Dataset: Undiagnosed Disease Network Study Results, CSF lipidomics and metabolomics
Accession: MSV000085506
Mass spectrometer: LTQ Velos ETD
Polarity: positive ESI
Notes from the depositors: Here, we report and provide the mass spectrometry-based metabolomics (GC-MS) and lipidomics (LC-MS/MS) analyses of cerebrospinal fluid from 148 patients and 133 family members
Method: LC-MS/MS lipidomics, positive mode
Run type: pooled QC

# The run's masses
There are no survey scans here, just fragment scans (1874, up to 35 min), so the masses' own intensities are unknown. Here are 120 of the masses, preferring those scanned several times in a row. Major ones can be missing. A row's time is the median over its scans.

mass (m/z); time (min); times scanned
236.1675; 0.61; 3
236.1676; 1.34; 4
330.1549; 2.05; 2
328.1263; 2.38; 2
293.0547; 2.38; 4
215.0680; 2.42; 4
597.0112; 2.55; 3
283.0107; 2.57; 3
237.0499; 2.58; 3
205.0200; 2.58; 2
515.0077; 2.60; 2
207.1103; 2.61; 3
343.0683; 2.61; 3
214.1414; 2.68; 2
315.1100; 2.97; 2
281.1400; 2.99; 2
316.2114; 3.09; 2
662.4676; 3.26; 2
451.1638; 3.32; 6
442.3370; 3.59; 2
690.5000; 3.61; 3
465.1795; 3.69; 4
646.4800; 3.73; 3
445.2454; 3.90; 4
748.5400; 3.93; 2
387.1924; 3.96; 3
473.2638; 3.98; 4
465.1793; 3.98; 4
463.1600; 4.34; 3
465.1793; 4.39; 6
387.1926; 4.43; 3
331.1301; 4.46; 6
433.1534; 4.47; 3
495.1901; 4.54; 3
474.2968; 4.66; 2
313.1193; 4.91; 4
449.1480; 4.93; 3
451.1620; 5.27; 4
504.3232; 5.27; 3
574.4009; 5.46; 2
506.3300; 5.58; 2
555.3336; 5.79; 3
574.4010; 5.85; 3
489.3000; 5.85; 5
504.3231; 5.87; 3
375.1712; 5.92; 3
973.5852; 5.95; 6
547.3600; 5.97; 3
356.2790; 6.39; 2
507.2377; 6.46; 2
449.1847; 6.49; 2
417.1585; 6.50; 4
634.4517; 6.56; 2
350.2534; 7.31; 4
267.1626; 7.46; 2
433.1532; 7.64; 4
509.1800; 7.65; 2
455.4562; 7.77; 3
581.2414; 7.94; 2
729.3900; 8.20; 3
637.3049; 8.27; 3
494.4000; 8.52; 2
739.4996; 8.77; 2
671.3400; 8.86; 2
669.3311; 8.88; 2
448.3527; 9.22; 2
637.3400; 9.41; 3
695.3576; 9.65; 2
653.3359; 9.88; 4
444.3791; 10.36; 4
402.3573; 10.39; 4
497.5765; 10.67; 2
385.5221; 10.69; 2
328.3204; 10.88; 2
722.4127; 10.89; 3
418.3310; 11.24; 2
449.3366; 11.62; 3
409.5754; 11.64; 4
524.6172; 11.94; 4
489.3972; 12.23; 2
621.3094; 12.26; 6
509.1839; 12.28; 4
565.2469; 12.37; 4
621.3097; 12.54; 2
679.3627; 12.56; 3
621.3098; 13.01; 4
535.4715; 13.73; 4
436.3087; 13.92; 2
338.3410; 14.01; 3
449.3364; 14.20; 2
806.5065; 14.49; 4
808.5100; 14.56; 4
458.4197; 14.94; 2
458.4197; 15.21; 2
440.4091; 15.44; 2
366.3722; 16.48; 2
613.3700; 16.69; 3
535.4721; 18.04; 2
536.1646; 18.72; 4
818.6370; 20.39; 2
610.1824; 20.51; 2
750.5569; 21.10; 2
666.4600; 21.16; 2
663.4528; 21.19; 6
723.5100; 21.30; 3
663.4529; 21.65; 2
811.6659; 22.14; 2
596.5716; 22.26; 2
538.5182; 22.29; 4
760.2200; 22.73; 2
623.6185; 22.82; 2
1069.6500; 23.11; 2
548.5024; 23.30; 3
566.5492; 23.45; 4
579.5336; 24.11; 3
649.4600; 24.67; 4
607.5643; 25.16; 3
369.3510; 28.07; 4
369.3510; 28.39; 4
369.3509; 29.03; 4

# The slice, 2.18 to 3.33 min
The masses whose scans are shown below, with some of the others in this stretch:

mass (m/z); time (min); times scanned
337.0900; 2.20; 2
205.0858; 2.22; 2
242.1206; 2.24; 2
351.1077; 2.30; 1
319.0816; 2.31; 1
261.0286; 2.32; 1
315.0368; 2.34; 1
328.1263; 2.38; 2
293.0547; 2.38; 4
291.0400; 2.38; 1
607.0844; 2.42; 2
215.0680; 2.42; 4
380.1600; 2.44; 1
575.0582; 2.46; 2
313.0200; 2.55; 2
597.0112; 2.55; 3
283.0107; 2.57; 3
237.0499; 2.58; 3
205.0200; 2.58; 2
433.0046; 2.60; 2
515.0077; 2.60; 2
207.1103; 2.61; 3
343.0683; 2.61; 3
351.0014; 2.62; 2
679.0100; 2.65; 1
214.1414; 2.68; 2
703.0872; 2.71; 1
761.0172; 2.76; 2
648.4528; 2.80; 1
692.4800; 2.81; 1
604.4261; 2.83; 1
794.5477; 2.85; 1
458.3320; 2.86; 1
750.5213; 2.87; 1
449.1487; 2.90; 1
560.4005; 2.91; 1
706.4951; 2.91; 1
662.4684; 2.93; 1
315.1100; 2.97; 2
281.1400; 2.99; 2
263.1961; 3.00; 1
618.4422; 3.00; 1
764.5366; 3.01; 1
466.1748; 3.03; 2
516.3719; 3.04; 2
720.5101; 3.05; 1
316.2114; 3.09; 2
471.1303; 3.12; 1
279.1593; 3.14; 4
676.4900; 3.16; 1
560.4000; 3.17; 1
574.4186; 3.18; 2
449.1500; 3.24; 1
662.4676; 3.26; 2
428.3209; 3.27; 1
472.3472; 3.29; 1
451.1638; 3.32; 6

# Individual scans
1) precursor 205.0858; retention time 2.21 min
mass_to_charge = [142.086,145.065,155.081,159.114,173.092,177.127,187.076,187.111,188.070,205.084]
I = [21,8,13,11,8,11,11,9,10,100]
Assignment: Best ion formula, uncertain: C12H13O3+. This scan alone may not settle the call.

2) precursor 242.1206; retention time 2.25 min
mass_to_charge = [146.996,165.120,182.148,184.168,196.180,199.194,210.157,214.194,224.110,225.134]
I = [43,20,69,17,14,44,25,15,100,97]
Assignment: Best ion formula, uncertain: C12H20NO2S+. This scan alone may not settle the call.

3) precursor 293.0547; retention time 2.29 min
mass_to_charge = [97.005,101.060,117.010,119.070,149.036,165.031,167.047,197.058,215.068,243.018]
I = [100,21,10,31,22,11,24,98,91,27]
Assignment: Tentative formulas, best first: C7H19O8P2+ 0.51. Top candidate: [M+H]+ of C7H18O8P2. If C7H19O8P2+: assigned product ions: 243.018 C6H13O6P2+, 197.058 C6H14O5P+, 167.047 C5H12O4P+, 165.031 C5H10O4P+, 149.036 C5H10O3P+, 119.070 C5H11O3+, 101.060 C5H9O2+, 97.005 CH6O3P+. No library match.

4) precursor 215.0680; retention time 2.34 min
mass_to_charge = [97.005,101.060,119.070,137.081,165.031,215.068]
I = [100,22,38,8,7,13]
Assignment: Best ion formula, uncertain: C6H16O6P+. (p = 0.68). Likely class: Organic phosphonic acids and derivatives.
Assigned peaks: 97.005 = CH6O3P+; 101.060 = C5H9O2+; 119.070 = C5H11O3+ loss of CH5O3P; 165.031 = C5H10O4P+; 215.068 = C6H16O6P+ precursor

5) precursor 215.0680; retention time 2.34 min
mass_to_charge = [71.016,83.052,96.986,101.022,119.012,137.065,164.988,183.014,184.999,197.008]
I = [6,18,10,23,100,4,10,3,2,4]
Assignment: Best ion formula, uncertain: C11H12NaO3+. This scan alone may not settle the call. (p = 0.73).
Assigned peaks: 101.022 = C4H5O3+

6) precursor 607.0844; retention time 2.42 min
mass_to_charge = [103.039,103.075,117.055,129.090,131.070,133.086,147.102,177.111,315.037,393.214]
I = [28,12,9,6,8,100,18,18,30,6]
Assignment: Low-mass fragments fit 117.055 C5H9O3+, 103.039 C4H7O3+. Tentative formulas, best first: C26H24O15P+ 0.13. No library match.

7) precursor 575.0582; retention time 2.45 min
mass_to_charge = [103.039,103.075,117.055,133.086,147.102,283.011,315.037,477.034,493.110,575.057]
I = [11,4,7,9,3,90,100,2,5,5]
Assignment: Low-mass fragments fit 117.055 C5H9O3+, 103.039 C4H7O3+. No formula scored well. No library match.

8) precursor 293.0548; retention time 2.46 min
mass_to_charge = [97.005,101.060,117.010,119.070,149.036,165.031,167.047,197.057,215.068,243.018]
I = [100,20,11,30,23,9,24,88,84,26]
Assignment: Low-mass fragments fit 119.070 C5H11O3+. Tentative formulas, best first: C9H14N2O7P+ 0.11. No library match.

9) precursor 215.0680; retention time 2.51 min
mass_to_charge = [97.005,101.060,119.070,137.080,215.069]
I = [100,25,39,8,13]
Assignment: Best ion formula, uncertain: C6H16O6P+. (p = 0.68). Likely class: Organic phosphonic acids and derivatives.
Assigned peaks: 97.005 = CH6O3P+; 101.060 = C5H9O2+; 119.070 = C5H11O3+ loss of CH5O3P; 215.069 = C6H16O6P+ precursor

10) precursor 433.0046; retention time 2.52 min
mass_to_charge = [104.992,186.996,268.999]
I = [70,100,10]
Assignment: Probably not a sample metabolite as such: salt cluster ion, C10H15O10Na6+. (p = 0.87)

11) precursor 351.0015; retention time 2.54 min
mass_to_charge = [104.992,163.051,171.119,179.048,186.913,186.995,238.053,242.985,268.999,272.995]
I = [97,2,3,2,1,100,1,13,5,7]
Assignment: Probably not a sample metabolite as such: salt cluster ion, C8H12O8Na5+. (p = 0.97)

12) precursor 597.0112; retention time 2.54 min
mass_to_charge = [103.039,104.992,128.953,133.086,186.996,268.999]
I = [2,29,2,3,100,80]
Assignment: Probably not a sample metabolite as such: salt cluster ion, C14H21O14Na8+. (p = 0.94)

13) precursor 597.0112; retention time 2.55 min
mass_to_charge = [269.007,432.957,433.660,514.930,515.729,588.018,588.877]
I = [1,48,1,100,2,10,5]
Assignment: Probably not a sample metabolite as such: salt cluster ion, C14H21O14Na8+. This scan alone may not settle the call. (p = 0.92)

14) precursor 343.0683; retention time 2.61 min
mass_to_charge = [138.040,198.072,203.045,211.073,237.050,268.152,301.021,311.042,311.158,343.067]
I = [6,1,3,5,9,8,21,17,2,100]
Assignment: Mass differences fit CH4O to 311.042, C3H6 to 301.021. Tentative formulas, best first: C13H16N2O7P+ 0.30. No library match.

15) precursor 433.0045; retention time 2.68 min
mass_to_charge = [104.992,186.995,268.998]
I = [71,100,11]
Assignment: Probably not a sample metabolite as such: salt cluster ion, C10H15O10Na6+. (p = 0.87)

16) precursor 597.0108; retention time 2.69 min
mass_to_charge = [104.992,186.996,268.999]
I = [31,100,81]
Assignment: Probably not a sample metabolite as such: salt cluster ion, C14H21O14Na8+. (p = 0.94)

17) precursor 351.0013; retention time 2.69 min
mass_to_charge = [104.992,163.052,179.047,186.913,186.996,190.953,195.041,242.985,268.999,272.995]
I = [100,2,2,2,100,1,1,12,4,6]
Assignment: Probably not a sample metabolite as such: salt cluster ion, C8H12O8Na5+. (p = 0.97)

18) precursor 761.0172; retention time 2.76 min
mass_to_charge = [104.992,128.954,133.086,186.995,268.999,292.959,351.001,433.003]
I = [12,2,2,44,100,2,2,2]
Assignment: Probably not a sample metabolite as such: salt cluster ion, C18H27O18Na10+. (p = 0.85)

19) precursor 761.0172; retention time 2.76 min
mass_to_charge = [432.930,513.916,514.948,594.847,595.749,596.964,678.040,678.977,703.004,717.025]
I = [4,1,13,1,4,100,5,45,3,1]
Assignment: Probably not a sample metabolite as such: salt cluster ion, C18H27O18Na10+. This scan alone may not settle the call. (p = 0.84)

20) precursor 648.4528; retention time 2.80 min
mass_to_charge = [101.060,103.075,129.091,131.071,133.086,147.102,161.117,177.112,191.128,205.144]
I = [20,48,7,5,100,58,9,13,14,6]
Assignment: Ion C30H66NO13+, likely [M+NH4]+ of C30H62O13; structure open. (p = 0.83). Likely class: Organooxygen compounds.
Assigned peaks: 101.060 = C5H9O2+; 103.075 = C5H11O2+; 129.091 = C7H13O2+; 131.071 = C6H11O3+; 133.086 = C6H13O3+; 147.102 = C7H15O3+; 161.117 = C8H17O3+; 177.112 = C8H17O4+; 191.128 = C9H19O4+; 205.144 = C10H21O4+

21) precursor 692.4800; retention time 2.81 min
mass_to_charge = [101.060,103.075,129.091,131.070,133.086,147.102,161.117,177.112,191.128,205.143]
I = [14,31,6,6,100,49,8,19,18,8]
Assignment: Ion C32H70NO14+, likely [M+NH4]+ of C32H66O14; structure open. (p = 0.75). Likely class: Organooxygen compounds.
Assigned peaks: 101.060 = C5H9O2+; 103.075 = C5H11O2+; 129.091 = C7H13O2+; 131.070 = C6H11O3+; 133.086 = C6H13O3+; 147.102 = C7H15O3+; 161.117 = C8H17O3+; 177.112 = C8H17O4+; 191.128 = C9H19O4+; 205.143 = C10H21O4+

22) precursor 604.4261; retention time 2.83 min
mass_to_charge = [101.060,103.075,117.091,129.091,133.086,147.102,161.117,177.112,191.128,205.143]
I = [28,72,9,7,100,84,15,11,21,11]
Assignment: Ion C28H62NO12+, likely [M+NH4]+ of C28H58O12; structure open. (p = 0.89). Likely class: Organooxygen compounds.
Assigned peaks: 101.060 = C5H9O2+; 103.075 = C5H11O2+; 117.091 = C6H13O2+; 129.091 = C7H13O2+; 133.086 = C6H13O3+; 147.102 = C7H15O3+; 161.117 = C8H17O3+; 177.112 = C8H17O4+; 191.128 = C9H19O4+; 205.143 = C10H21O4+

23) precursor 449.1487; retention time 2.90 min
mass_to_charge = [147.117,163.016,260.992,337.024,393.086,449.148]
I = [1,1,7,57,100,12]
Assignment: Mass differences fit C4H8 to 393.086. Tentative formulas, best first: C21H26N2O7P+ 0.10. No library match.

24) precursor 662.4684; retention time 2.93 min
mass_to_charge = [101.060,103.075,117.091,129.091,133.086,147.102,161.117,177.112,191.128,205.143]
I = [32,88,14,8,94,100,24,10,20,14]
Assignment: Tentative formulas, best first: C38H64NO8+ 0.11. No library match.

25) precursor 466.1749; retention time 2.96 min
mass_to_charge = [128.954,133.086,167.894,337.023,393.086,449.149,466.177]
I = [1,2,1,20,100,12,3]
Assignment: Mass differences fit NH3 to 449.149. Tentative formulas, best first: C28H24N3O4+ 0.38; C26H25N3NaO4+ 0.15. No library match.

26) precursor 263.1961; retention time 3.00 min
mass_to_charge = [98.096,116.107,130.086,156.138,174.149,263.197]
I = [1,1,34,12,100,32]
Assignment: Ion C12H27N2O4+, likely [M+H]+ of C12H26N2O4; structure open. (p = 0.98).
Assigned peaks: 130.086 = C6H12NO2+; 156.138 = C9H18NO+; 174.149 = C9H20NO2+ loss of C3H7NO2; 263.197 = C12H27N2O4+ precursor

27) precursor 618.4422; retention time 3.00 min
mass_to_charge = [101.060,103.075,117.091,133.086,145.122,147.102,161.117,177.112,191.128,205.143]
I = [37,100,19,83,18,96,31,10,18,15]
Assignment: Ion C29H64NO12+, likely [M+NH4]+ of C29H60O12; structure open. (p = 0.77).
Assigned peaks: 101.060 = C5H9O2+; 103.075 = C5H11O2+; 117.091 = C6H13O2+; 133.086 = C6H13O3+; 145.122 = C8H17O2+; 147.102 = C7H15O3+; 161.117 = C8H17O3+; 177.112 = C8H17O4+; 191.128 = C9H19O4+; 205.143 = C10H21O4+

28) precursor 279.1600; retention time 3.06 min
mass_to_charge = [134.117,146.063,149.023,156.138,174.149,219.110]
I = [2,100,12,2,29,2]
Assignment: Ion formula C16H23O4+; adduct and structure open. This scan alone may not settle the call. Some main peaks are unassigned, so the spectrum may be mixed.

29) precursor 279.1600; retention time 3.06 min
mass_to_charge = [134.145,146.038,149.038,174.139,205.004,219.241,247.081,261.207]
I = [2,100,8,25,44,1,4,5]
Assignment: Best ion formula, uncertain: C16H23O4+. This scan alone may not settle the call. (p = 0.82)

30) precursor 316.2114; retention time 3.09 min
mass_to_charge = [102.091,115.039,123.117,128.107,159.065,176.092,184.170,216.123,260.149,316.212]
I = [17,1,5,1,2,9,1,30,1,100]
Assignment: [M+H]+ of C16H29NO5; best candidate, uncertain: COC(=O)CCC(=O)OCCN1C(C)(C)CC(O)CC1(C)C. (p = 0.63).
Assigned peaks: 102.091 = C5H12NO+; 123.117 = C9H15+; 159.065 = C7H11O4+; 176.092 = C7H14NO4+; 184.170 = C11H22NO+; 216.123 = C10H18NO4+; 316.212 = C16H30NO5+ precursor
Candidates for C16H29NO5 [M+H]+, with the chance of each: COC(=O)CCC(=O)OCCN1C(C)(C)CC(O)CC1(C)C 63%; C=C(CC(=O)OC)OOCCN1C(C)(C)CC(O)CC1(C)C 6%; COC(=O)CCC(=O)OCCN1C(C)(C)CCC(O)C1(C)C 3%; other 28%

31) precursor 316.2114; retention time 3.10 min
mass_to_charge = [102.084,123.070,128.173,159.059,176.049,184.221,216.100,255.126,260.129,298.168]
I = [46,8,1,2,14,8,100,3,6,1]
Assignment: Ion formula C16H30NO5+; adduct and structure open. This scan alone may not settle the call. (p = 0.98)

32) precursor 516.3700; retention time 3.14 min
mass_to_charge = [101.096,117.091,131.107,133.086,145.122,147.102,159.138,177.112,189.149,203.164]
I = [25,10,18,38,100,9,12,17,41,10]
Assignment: Ion C24H54NO10+, likely [M+NH4]+ of C24H50O10; structure open. (p = 0.98). Likely class: Organooxygen compounds.
Assigned peaks: 101.096 = C6H13O+; 117.091 = C6H13O2+; 131.107 = C7H15O2+; 133.086 = C6H13O3+; 145.122 = C8H17O2+; 147.102 = C7H15O3+; 159.138 = C9H19O2+; 177.112 = C8H17O4+; 189.149 = C10H21O3+; 203.164 = C11H23O3+

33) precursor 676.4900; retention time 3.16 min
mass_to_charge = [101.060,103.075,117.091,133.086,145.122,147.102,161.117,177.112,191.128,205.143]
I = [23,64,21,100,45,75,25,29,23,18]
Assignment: Tentative formulas, best first: C36H71NO8P+ 0.49. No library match.

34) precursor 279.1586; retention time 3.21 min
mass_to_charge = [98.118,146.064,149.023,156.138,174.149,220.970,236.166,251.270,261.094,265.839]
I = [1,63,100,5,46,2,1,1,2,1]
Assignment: Ion formula C16H23O4+; adduct and structure open. This scan alone may not settle the call.

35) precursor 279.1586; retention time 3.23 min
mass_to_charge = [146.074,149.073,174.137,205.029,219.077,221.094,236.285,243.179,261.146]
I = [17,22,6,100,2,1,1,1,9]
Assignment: Ion formula C16H23O4+; adduct and structure open. This scan alone may not settle the call. Some main peaks are unassigned, so the spectrum may be mixed.

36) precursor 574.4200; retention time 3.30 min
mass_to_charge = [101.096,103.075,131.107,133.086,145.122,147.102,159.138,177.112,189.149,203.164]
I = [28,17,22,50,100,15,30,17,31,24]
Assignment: Ion C27H60NO11+, likely [M+NH4]+ of C27H56O11; structure open. (p = 0.95). Likely class: Organooxygen compounds.
Assigned peaks: 101.096 = C6H13O+; 103.075 = C5H11O2+; 131.107 = C7H15O2+; 133.086 = C6H13O3+; 145.122 = C8H17O2+; 147.102 = C7H15O3+; 159.138 = C9H19O2+; 177.112 = C8H17O4+; 189.149 = C10H21O3+; 203.164 = C11H23O3+
Candidates for C27H56O11 [M+NH4]+, with the chance of each: CCCCOCCOCCOCCOCCOCCOCCOCCOCCOCCOCCOC(C)C 26%; CCCCOCCOCCOCCOCCOCCOCCOCCOCCOCCOCCOCCC 7%; other 67%

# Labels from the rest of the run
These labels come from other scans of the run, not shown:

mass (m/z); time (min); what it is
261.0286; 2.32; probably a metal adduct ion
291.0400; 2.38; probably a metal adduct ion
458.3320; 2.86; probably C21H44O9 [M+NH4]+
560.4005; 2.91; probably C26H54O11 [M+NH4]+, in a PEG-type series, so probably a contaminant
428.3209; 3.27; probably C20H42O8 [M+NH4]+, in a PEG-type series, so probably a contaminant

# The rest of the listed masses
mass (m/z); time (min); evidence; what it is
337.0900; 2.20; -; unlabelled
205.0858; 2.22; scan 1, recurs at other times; tentatively C12H13O3+ (perhaps background, or a peak's tail)
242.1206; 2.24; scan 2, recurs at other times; tentatively C12H20NO2S+ (perhaps background, or a peak's tail)
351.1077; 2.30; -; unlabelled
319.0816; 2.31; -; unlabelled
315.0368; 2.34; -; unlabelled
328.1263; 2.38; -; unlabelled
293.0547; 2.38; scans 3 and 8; unlabelled
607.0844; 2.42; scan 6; unlabelled
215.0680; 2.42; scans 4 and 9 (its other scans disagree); tentatively C6H16O6P+
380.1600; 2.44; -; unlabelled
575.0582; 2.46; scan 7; unlabelled
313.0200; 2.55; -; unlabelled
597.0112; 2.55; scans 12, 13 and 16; probably a salt cluster ion
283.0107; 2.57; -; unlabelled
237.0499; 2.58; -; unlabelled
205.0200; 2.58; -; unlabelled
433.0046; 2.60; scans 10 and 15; probably a salt cluster ion
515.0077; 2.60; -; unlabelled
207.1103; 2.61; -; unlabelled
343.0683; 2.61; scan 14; unlabelled
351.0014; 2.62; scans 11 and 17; probably a salt cluster ion
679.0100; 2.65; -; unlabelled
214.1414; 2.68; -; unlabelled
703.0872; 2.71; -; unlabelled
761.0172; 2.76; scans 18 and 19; probably a salt cluster ion
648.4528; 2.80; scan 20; probably C30H62O13 [M+NH4]+, in a PEG-type series, so probably a contaminant
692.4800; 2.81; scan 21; probably C32H66O14 [M+NH4]+, in a PEG-type series, so probably a contaminant
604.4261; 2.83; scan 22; probably C28H58O12 [M+NH4]+, in a PEG-type series, so probably a contaminant
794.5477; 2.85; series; likely a PEG-type polymer or detergent, one of a series with steps of C2H4O
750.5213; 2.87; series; likely a PEG-type polymer or detergent, one of a series with steps of C2H4O
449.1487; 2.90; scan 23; unlabelled
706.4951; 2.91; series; likely a PEG-type polymer or detergent, one of a series with steps of C2H4O
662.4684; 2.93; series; likely a PEG-type polymer or detergent, one of a series with steps of C2H4O
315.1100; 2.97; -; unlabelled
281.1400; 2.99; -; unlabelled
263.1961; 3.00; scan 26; probably C12H26N2O4 [M+H]+
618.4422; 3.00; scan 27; probably C29H60O12 [M+NH4]+, in a PEG-type series, so probably a contaminant
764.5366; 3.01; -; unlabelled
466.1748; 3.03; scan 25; unlabelled
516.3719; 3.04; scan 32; probably C24H50O10 [M+NH4]+, in a PEG-type series, so probably a contaminant
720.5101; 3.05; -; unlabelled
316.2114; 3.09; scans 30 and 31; tentatively COC(=O)CCC(=O)OCCN1C(C)(C)CC(O)CC1(C)C, C16H29NO5 [M+H]+, usually a lab contaminant
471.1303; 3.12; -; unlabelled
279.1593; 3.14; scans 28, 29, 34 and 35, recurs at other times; probably C16H23O4+ (the spectrum may be mixed) (perhaps background, or a peak's tail)
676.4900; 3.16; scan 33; unlabelled
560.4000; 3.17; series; likely a PEG-type polymer or detergent, one of a series with steps of C2H4O
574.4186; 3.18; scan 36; probably C27H56O11 [M+NH4]+, in a PEG-type series, so probably a contaminant
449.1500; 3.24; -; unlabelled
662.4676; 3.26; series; likely a PEG-type polymer or detergent, one of a series with steps of C2H4O
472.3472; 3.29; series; likely a PEG-type polymer or detergent, one of a series with steps of C2H4O
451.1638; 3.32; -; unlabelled